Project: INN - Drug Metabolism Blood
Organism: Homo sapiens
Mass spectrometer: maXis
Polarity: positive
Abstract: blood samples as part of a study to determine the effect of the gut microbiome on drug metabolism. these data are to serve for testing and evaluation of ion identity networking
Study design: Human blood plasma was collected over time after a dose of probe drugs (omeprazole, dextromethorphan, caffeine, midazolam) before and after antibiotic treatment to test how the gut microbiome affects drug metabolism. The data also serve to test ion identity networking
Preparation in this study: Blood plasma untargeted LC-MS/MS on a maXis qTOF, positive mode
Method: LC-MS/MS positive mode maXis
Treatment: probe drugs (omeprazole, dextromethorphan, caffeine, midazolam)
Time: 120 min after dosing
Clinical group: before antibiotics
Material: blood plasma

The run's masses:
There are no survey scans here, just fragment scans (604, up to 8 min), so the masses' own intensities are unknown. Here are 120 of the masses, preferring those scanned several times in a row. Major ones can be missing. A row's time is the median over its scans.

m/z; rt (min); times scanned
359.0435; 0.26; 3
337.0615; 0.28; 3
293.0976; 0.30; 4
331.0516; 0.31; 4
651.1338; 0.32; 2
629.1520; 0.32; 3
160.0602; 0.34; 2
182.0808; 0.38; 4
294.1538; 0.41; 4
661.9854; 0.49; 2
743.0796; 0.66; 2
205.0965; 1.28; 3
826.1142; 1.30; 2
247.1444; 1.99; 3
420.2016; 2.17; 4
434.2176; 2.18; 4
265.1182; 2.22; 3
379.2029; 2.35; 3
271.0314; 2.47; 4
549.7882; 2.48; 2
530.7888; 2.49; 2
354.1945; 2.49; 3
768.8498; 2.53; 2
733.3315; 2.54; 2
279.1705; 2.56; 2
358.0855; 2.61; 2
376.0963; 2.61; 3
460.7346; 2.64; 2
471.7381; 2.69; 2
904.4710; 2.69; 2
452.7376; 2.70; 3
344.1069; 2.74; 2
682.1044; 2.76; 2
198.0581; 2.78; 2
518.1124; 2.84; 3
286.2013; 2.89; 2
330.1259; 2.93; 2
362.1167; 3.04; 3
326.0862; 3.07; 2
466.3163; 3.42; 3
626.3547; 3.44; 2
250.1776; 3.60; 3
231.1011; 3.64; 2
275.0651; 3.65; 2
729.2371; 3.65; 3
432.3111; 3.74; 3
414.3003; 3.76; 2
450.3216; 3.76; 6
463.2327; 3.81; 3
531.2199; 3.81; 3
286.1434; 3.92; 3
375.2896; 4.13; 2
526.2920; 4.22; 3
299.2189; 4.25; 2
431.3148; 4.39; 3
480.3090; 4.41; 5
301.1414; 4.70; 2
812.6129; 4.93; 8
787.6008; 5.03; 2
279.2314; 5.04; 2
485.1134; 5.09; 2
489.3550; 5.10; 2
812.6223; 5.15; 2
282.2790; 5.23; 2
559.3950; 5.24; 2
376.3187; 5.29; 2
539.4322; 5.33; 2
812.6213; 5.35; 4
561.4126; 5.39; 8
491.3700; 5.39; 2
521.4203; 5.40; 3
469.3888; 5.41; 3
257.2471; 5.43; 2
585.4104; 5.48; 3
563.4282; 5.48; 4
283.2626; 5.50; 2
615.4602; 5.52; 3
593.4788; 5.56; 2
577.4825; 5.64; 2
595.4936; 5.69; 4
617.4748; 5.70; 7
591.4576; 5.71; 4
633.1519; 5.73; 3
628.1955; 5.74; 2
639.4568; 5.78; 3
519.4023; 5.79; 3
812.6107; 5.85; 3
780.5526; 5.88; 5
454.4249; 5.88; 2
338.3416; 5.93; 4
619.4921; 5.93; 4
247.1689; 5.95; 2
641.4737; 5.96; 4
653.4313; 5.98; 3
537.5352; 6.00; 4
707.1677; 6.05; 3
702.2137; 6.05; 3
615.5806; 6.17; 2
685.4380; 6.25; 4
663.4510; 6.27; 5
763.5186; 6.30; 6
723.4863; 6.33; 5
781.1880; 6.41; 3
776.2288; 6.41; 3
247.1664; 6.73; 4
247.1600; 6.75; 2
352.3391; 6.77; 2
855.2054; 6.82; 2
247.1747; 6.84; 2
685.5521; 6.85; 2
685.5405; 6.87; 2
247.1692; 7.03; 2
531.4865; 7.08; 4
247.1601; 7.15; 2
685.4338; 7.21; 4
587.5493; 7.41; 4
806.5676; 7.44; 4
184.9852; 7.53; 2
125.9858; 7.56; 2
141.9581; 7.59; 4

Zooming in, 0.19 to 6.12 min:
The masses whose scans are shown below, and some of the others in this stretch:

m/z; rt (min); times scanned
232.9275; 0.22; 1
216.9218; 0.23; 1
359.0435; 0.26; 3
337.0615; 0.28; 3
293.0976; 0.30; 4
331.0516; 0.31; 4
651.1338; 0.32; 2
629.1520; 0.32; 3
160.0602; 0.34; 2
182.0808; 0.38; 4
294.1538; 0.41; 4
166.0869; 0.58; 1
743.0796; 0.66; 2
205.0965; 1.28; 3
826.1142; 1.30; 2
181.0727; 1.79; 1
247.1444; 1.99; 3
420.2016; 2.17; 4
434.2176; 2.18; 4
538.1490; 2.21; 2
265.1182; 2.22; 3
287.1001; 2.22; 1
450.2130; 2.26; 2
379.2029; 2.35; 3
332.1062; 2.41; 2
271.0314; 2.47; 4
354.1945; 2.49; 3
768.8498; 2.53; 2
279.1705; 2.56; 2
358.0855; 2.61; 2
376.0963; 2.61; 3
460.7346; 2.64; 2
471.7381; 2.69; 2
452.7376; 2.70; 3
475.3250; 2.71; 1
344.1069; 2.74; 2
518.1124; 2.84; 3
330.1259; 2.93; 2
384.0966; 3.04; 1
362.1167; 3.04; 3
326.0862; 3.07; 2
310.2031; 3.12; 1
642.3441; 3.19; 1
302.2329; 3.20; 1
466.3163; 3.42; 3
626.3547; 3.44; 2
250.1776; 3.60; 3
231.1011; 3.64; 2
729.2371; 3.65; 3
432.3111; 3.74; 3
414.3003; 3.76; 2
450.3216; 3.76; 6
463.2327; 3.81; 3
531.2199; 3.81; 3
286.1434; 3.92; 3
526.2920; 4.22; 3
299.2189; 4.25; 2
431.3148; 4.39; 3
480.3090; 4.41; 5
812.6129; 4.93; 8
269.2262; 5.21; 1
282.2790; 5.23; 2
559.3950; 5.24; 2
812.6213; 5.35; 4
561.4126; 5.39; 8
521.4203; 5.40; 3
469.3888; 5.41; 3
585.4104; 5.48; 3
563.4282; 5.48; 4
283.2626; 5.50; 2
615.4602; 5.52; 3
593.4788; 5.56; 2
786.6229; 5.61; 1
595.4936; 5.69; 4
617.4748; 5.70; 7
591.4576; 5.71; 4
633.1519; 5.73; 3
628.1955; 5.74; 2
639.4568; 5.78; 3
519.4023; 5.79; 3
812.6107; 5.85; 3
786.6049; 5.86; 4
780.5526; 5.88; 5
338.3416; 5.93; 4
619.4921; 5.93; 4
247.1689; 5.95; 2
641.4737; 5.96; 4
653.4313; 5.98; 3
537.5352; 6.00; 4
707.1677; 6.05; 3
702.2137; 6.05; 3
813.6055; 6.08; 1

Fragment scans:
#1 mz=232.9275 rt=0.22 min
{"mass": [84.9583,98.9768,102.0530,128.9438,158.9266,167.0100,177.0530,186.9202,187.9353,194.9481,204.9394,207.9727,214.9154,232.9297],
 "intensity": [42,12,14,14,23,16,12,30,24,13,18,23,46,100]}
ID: Likely inorganic or metal-containing ion. This scan alone may not settle the call. (p = 0.75)

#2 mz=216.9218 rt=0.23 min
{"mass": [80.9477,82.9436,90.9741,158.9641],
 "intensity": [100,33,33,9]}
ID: Probably not a sample metabolite as such: salt cluster ion, C2O2ClF3Na3+. (p = 0.97)

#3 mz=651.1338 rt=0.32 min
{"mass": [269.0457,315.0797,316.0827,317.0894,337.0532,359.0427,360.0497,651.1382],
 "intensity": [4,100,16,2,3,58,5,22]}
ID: Formula candidates: C30H28NaO15+, score 0.13.

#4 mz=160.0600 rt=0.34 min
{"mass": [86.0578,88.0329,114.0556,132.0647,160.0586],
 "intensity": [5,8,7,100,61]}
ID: Best ion formula, uncertain: C6H10NO4+. (p = 0.76). Likely class: Carboxylic acids and derivatives. Possibly formed in the source.
Peaks: 114.0556 C5H8NO2+; 132.0647 C5H10NO3+; 160.0586 C6H10NO4+ precursor

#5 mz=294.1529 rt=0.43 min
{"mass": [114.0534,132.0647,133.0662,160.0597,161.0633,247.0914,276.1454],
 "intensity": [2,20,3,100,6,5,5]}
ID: C12H24NO7+; most likely C12H23NO7 as [M+H]+. No structure assigned. (p = 0.77). Likely class: Carboxylic acids and derivatives.
Peaks: 132.0647 C5H10NO3+; 160.0597 C6H10NO4+; 276.1454 C12H22NO6+

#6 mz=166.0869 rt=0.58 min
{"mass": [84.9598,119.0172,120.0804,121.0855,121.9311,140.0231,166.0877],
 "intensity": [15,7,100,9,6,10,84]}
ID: C9H12NO2+; most likely C9H11NO2 as [M+H]+. No structure assigned. This scan alone may not settle the call. (p = 0.89).
Peaks: 120.0804 C8H10N+; 166.0877 C9H12NO2+ precursor
Structure candidates for C9H11NO2 [M+H]+, most likely first: Phenylalanine, NC(Cc1ccccc1)C(=O)O, p=0.32; other, p=0.68

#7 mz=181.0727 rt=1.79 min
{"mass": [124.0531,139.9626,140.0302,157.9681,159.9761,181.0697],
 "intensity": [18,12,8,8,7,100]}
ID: Best ion formula, uncertain: C7H9N4O2+. This scan alone may not settle the call.

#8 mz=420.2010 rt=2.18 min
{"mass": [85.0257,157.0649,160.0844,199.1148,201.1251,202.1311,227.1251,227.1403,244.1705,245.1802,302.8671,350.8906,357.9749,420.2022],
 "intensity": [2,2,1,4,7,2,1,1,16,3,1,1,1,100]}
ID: [M+H]+ of C22H29NO7; a weak lead is O=C(O)C1OC(Oc2ccc3c(c2)C24CCCCC2C(C3)NCC4)C(O)C(O)C1O or something close to it. This scan alone may not settle the call. (p = 0.52).
Peaks: 157.0649 C11H9O+; 201.1251 C14H17O+; 227.1251 C12H19O4+; 227.1403 C16H19O+; 244.1705 C16H22NO+; 420.2022 C22H30NO7+ precursor

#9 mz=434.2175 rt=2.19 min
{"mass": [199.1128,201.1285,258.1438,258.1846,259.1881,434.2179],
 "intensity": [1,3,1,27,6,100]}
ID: [M+H]+ of C23H31NO7; a weak lead is dextrorphan O-glucuronide, CN1CCC23CCCCC2C1Cc1ccc(OC2OC(C(=O)O)C(O)C(O)C2O)cc13 or something close to it. (p = 0.68). Likely class: Morphinans.
Peaks: 199.1128 C14H15O+; 201.1285 C14H17O+; 258.1846 C17H24NO+; 434.2179 C23H32NO7+ precursor

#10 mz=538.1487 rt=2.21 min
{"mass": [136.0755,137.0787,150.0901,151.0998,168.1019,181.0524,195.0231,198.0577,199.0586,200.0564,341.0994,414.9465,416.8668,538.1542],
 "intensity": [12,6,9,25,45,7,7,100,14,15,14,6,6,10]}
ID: Best ion formula, uncertain: C23H28N3O10S+. (p = 0.58).
Peaks: 136.0755 C8H10NO+; 150.0901 C9H12NO+; 168.1019 C9H14NO2+; 181.0524 C6H13O4S+; 198.0577 C9H12NO2S+

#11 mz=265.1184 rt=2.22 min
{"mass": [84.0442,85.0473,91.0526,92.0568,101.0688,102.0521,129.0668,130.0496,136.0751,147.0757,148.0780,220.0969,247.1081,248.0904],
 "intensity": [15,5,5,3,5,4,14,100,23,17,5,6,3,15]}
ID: [M+H]+, C13H16N2O4, NC(=O)CCC(NC(=O)Cc1ccccc1)C(=O)O, Phenylacetylglutamine [level 2]. Class: Organic acids and derivatives > Carboxylic acids and derivatives.
Peaks: 84.0442 C4H6NO+; 91.0526 C7H7+ benzyl/tropylium; 101.0688 C4H9N2O+; 129.0668 C5H9N2O2+; 130.0496 C5H8NO3+; 136.0751 C8H10NO+; 147.0757 C5H11N2O3+; 247.1081 C13H15N2O3+; 248.0904 C13H14NO4+

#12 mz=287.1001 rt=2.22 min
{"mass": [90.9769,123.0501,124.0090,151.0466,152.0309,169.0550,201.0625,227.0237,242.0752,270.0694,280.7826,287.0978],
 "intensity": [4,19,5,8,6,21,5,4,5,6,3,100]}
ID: Appears at about the same time as scan 11, and the two masses fit one molecule, C13H16N2O4, as [M+H]+ there and [M+Na]+ here. The ion is then C13H16N2NaO4+.

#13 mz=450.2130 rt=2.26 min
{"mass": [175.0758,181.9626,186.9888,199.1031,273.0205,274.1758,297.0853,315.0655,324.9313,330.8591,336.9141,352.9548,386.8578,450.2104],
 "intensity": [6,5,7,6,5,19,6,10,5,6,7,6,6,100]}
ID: Best ion formula, uncertain: C23H32NO8+. This scan alone may not settle the call.

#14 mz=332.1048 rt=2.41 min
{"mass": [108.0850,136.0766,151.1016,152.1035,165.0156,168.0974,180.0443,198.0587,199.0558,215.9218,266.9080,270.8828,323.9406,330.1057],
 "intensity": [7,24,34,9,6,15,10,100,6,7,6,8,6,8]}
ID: [M+H]+ of C16H17N3O3S; best candidate, uncertain: COc1c(C)cnc(CS(=O)c2nc3ccc(O)cc3[nH]2)c1C. This scan alone may not settle the call. (p = 0.60).
Peaks: 136.0766 C8H10NO+; 198.0587 C9H12NO2S+; 199.0558 C13H11S+
Structure candidates for C16H17N3O3S [M+H]+, most likely first: COc1c(C)cnc(CS(=O)c2nc3ccc(O)cc3[nH]2)c1C, p=0.60; other, p=0.40

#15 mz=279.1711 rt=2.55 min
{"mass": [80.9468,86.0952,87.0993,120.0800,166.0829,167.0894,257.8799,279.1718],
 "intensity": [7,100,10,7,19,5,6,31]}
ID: C15H23N2O3+; most likely C15H22N2O3 as [M+H]+. No structure assigned. This scan alone may not settle the call. (p = 0.76).
Peaks: 86.0952 C5H12N+; 120.0800 C8H10N+; 279.1718 C15H23N2O3+ precursor
Structure candidates for C15H22N2O3 [M+H]+, most likely first: H-Leu-Phe-OH, CC(C)CC(N)C(=O)NC(Cc1ccccc1)C(=O)O, p=0.22; other, p=0.78

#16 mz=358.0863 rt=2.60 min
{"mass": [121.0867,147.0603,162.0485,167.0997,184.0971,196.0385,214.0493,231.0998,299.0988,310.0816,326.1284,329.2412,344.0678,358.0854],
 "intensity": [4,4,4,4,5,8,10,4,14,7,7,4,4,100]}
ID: Best ion formula, uncertain: C17H16N3O4S+. This scan alone may not settle the call. (p = 0.72).
Peaks: 214.0493 C12H8NO3+; 231.0998 C14H15O3+; 299.0988 C16H15N2O4+; 310.0816 C16H12N3O4+; 344.0678 C16H14N3O4S+; 358.0854 C17H16N3O4S+ precursor

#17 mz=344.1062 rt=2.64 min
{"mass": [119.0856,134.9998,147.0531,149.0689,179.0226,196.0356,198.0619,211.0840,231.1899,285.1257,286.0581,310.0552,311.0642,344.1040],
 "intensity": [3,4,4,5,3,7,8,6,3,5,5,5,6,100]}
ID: Best ion formula, uncertain: C17H18N3O3S+. This ion alone may not settle the call. (p = 0.57).
Peaks: 119.0856 C9H11+; 147.0531 C8H7N2O+; 149.0689 C8H9N2O+; 211.0840 C13H11N2O+; 285.1257 C16H17N2O3+; 344.1040 C17H18N3O3S+ precursor

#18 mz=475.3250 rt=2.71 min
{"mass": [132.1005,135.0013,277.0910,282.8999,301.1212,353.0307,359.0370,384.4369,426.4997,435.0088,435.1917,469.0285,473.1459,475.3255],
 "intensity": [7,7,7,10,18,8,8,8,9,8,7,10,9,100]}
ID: Best ion formula, uncertain: C24H44N4NaO4+. This ion alone may not settle the call.

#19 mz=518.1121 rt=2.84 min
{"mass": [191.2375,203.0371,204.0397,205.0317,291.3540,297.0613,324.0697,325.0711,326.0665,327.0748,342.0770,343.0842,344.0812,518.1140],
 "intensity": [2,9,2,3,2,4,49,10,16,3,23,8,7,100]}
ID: [M+H]+ of C24H21ClFN3O7; a weak lead is 1-hydroxymidazolam beta-glucuronide, O=C(O)C1OC(OCc2ncc3n2-c2ccc(Cl)cc2C(c2ccccc2F)=NC3)C(O)C(O)C1O or something close to it. (p = 0.64) Likely class: Benzodiazepines.

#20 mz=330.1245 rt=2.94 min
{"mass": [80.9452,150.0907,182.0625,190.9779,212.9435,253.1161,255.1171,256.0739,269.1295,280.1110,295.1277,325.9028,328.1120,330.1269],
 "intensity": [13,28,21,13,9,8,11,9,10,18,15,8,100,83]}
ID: Best ion formula, uncertain: C17H20N3O2S+. This scan alone may not settle the call.

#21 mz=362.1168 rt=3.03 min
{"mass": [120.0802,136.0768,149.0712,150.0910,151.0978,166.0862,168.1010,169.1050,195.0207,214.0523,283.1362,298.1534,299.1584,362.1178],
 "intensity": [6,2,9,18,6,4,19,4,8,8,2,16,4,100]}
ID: Tentative: Omeprazole sulfone (C17H19N3O4S, [M+H]+), COc1ccc2[nH]c(S(=O)(=O)Cc3ncc(C)c(OC)c3C)nc2c1, or a close isomer. Belongs to Organoheterocyclic compounds / Benzimidazoles.
Peaks: 120.0802 C8H10N+; 136.0768 C8H10NO+; 149.0712 C8H9N2O+; 150.0910 C9H12NO+; 166.0862 C9H12NO2+; 168.1010 C9H14NO2+; 214.0523 C9H12NO3S+; 298.1534 C17H20N3O2+; 362.1178 C17H20N3O4S+ precursor

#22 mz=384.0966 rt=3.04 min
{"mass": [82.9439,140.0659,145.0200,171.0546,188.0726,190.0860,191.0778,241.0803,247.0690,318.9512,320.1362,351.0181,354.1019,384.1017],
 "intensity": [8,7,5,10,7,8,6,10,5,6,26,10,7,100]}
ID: Elutes with scan 21, and the two masses fit one molecule, C17H19N3O4S, as [M+H]+ there and [M+Na]+ here. [M+Na]+ of C17H19N3O4S; best candidate, uncertain: Omeprazole sulfone, COc1ccc2nc(S(=O)(=O)Cc3ncc(C)c(OC)c3C)[nH]c2c1. This ion alone may not settle the call. (p = 0.52).
Peaks: 145.0200 C2H6N2NaO4+; 190.0860 C11H12NO2+; 191.0778 C8H12N2NaO2+; 320.1362 C17H19N3NaO2+; 384.1017 C17H19N3NaO4S+ precursor

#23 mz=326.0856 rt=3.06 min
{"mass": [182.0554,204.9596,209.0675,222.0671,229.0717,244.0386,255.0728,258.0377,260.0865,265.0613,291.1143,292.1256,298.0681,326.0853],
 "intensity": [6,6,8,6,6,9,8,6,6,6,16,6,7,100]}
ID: Likely Midazolam, Cc1ncc2n1-c1ccc(Cl)cc1C(c1ccccc1F)=NC2 (C18H13ClFN3, [M+H]+).

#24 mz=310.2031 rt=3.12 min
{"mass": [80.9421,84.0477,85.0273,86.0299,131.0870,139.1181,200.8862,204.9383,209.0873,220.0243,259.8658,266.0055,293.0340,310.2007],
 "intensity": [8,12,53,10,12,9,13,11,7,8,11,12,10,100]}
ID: The ion is C17H28NO4+. This scan alone may not settle the call.

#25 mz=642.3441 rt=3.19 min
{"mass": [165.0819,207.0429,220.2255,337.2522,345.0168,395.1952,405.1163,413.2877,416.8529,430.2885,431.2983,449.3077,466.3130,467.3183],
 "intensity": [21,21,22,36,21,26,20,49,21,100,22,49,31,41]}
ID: Best ion formula, uncertain: C32H52NO12+. This scan alone may not settle the call. (p = 0.72).
Peaks: 337.2522 C24H33O+; 466.3130 C26H44NO6+
Structure candidates for C32H51NO12 [M+H]+, most likely first: CC(CCC(=O)NCC(=O)O)C1CCC2C3C(O)CC4CC(OC5OC(C(=O)O)C(O)C(O)C5O)CCC4(C)C3CC(O)C12C, p=0.24; CC(CCC(=O)NCC(=O)O)C1CCC2C3CCC4CC(OC5OC(C(=O)O)C(O)C(O)C5O)CC(O)C4(C)C3CC(O)C12C, p=0.04; other, p=0.72

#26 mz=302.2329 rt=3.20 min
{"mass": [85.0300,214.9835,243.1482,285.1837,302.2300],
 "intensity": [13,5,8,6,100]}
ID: The ion is C16H32NO4+. This scan alone may not settle the call.

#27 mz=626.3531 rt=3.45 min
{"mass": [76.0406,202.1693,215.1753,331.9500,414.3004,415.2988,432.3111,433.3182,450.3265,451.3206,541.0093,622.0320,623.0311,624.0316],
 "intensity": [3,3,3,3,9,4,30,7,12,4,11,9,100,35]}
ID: C32H52NO11+; most likely C32H51NO11 as [M+H]+. No structure assigned. Much of the strong signal is not assigned to this ion.

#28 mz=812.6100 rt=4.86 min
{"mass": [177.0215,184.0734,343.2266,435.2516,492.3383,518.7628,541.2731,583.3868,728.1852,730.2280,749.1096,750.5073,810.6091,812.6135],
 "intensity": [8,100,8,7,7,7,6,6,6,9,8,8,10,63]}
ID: [M+H]+ of PC 38:3, C46H86NO8P. This scan alone may not settle the call. (p = 0.90).
Peaks: 492.3383 C25H51NO6P+; 812.6135 C46H87NO8P+ precursor

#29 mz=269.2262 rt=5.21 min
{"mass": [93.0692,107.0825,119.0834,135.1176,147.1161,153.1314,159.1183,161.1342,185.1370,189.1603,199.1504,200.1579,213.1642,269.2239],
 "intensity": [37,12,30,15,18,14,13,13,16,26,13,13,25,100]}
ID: The ion is C20H29+. (p = 0.92).
Peaks: 93.0692 C7H9+; 119.0834 C9H11+; 135.1176 C10H15+; 147.1161 C11H15+; 159.1183 C12H15+; 213.1642 C16H21+; 269.2239 C20H29+ precursor

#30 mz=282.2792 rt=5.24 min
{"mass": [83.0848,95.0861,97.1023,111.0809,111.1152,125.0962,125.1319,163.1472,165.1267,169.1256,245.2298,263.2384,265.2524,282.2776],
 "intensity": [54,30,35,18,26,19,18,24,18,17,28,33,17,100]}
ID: The ion is C18H36NO+. (p = 0.99).
Peaks: 83.0848 C6H11+; 95.0861 C7H11+; 97.1023 C7H13+; 111.0809 C7H11O+; 111.1152 C8H15+; 125.0962 C8H13O+; 125.1319 C9H17+; 265.2524 C18H33O+; 282.2776 C18H36NO+ precursor

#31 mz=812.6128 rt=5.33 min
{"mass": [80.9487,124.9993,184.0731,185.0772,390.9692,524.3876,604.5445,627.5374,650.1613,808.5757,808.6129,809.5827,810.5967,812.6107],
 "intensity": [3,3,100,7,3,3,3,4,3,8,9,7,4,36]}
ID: Level 3: PC 38:3 | C46H86NO8P | [M+H]+.

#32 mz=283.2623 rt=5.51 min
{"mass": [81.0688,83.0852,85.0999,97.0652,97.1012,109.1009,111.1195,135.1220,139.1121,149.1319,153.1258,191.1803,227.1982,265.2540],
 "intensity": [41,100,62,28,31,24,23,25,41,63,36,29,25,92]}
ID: The ion is C18H35O2+. (p = 1.00).
Peaks: 81.0688 C6H9+; 83.0852 C6H11+; 85.0999 C6H13+; 97.0652 C6H9O+; 97.1012 C7H13+; 109.1009 C8H13+; 139.1121 C9H15O+; 149.1319 C11H17+; 153.1258 C10H17O+; 227.1982 C14H27O2+; 265.2540 C18H33O+

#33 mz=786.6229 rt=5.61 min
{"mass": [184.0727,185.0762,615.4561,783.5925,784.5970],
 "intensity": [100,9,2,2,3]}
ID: Best ion formula, uncertain: C44H86N2O7P+. The selected precursor is its M+1 isotope peak. (p = 0.72)

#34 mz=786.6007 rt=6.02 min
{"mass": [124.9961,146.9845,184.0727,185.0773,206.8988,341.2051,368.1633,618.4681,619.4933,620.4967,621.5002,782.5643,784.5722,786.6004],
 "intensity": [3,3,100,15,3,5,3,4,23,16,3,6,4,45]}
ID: The ion is C44H85NO8P+. (p = 0.97). Likely class: Glycerophospholipids.
Peaks: 184.0727 C5H15NO4P+; 786.6004 C44H85NO8P+ precursor

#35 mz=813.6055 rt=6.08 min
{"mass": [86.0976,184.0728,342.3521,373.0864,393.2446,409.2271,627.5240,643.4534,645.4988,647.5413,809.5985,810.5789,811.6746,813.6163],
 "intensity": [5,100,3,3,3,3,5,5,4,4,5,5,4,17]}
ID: Best ion formula, uncertain: C45H86N2O8P+. This scan alone may not settle the call. (p = 0.73).
Peaks: 86.0976 C5H12N+; 184.0728 C5H15NO4P+; 813.6163 C45H86N2O8P+ precursor

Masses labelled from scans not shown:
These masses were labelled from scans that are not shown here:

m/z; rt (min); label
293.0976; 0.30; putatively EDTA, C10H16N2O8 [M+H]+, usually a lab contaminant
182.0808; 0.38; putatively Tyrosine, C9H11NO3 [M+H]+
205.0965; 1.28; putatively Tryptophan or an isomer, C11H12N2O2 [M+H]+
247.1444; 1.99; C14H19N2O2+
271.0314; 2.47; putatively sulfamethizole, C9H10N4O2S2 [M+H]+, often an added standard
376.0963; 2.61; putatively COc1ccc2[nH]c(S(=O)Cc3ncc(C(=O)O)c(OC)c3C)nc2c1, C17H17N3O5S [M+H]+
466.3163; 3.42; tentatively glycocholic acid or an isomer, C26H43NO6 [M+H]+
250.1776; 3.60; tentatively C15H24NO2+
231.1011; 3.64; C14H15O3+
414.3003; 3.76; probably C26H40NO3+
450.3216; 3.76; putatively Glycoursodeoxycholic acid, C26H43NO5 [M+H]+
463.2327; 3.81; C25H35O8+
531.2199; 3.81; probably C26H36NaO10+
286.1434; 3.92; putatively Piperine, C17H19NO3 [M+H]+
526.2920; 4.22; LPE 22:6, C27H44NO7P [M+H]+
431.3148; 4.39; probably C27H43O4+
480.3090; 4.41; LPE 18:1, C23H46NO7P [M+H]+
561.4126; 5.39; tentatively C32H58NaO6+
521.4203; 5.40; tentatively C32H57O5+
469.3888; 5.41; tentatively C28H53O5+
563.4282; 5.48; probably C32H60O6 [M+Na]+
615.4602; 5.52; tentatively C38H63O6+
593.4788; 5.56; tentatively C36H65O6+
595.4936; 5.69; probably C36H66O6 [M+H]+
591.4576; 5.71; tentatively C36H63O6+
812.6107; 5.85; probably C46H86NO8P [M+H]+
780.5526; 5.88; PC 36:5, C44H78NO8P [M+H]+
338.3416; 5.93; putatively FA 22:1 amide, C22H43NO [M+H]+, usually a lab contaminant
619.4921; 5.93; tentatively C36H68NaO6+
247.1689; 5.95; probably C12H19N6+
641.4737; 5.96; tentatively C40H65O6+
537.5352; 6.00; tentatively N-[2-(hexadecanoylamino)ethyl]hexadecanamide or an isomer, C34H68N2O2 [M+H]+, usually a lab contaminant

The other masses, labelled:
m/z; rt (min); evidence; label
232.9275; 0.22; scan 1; probably an inorganic or metal-containing ion
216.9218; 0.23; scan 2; probably a salt cluster ion
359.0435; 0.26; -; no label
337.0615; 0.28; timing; probably [M+2Na-H]+ of the molecule that gives 293.0976 (putatively EDTA), usually a lab contaminant
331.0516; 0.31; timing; probably [M+K]+ of the molecule that gives 293.0976 (putatively EDTA), usually a lab contaminant
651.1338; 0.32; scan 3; no label
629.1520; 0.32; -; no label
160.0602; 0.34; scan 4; tentatively C6H10NO4+
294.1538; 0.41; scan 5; probably C12H23NO7 [M+H]+
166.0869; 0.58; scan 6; probably C9H11NO2 [M+H]+
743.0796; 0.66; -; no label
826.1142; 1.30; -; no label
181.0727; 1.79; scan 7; tentatively C7H9N4O2+
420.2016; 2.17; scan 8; tentatively O=C(O)C1OC(Oc2ccc3c(c2)C24CCCCC2C(C3)NCC4)C(O)C(O)C1O or an isomer, C22H29NO7 [M+H]+
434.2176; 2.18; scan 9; tentatively dextrorphan O-glucuronide or an isomer, C23H31NO7 [M+H]+
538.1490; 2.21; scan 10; tentatively C23H28N3O10S+
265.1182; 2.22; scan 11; putatively Phenylacetylglutamine, C13H16N2O4 [M+H]+
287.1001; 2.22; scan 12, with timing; probably [M+Na]+ of the molecule that gives 265.1182 (putatively Phenylacetylglutamine)
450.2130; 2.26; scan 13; tentatively C23H32NO8+
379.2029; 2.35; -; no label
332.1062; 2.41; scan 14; tentatively COc1c(C)cnc(CS(=O)c2nc3ccc(O)cc3[nH]2)c1C, C16H17N3O3S [M+H]+
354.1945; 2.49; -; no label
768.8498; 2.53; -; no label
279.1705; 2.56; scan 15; probably C15H22N2O3 [M+H]+
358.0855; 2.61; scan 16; tentatively C17H16N3O4S+
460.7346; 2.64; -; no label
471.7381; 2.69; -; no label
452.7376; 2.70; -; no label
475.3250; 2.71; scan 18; tentatively C24H44N4NaO4+
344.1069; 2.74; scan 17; tentatively C17H18N3O3S+
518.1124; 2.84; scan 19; tentatively 1-hydroxymidazolam beta-glucuronide or an isomer, C24H21ClFN3O7 [M+H]+
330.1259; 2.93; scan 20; tentatively C17H20N3O2S+
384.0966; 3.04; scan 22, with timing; probably [M+Na]+ of the molecule that gives 362.1167 (tentatively Omeprazole sulfone or an isomer)
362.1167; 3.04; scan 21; tentatively Omeprazole sulfone or an isomer, C17H19N3O4S [M+H]+
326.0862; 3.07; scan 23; likely Midazolam, C18H13ClFN3 [M+H]+
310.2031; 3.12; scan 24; probably C17H28NO4+
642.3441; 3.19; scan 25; tentatively C32H52NO12+
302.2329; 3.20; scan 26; probably C16H32NO4+
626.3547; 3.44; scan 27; probably C32H51NO11 [M+H]+ (the spectrum may be mixed)
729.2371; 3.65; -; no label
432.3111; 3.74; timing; probably [M+H-H2O]+ of the molecule that gives 450.3216 (putatively Glycoursodeoxycholic acid)
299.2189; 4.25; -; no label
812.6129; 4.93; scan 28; likely PC 38:3, C46H86NO8P [M+H]+
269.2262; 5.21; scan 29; C20H29+
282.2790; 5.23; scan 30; C18H36NO+
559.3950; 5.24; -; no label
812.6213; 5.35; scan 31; PC 38:3, C46H86NO8P [M+H]+
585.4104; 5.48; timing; probably [M+2Na-H]+ of the molecule that gives 563.4282 (C32H60O6)
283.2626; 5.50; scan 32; C18H35O2+
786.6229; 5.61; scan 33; perhaps an isotope peak of C44H86N2O7P+
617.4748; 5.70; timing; probably [M+Na]+ of the molecule that gives 595.4936 (C36H66O6)
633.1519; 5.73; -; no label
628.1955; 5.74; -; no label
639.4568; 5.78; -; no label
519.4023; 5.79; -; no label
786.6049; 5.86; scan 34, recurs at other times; C44H85NO8P+ (perhaps background, or a peak's tail)
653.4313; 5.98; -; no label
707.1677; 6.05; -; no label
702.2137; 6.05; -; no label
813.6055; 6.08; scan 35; tentatively C45H86N2O8P+

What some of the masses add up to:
- At 0.30 min, 3 masses probably come from one molecule, putatively EDTA (C10H16N2O8), usually a lab contaminant: 293.0976 [M+H]+, 331.0516 [M+K]+ and 337.0615 [M+2Na-H]+.
- At 2.22 min, 2 masses probably come from one molecule, putatively Phenylacetylglutamine (C13H16N2O4): 265.1182 [M+H]+ and 287.1001 [M+Na]+.
- At 3.04 min, 2 masses probably come from one molecule, tentatively Omeprazole sulfone or an isomer (C17H19N3O4S): 362.1167 [M+H]+ and 384.0966 [M+Na]+.
- At 3.76 min, 2 masses probably come from one molecule, putatively Glycoursodeoxycholic acid (C26H43NO5): 450.3216 [M+H]+ and 432.3111 [M+H-H2O]+.
- At 5.48 min, 2 masses probably come from one molecule, C32H60O6: 563.4282 [M+Na]+ and 585.4104 [M+2Na-H]+.
- At 5.69 min, 2 masses probably come from one molecule, C36H66O6: 595.4936 [M+H]+ and 617.4748 [M+Na]+.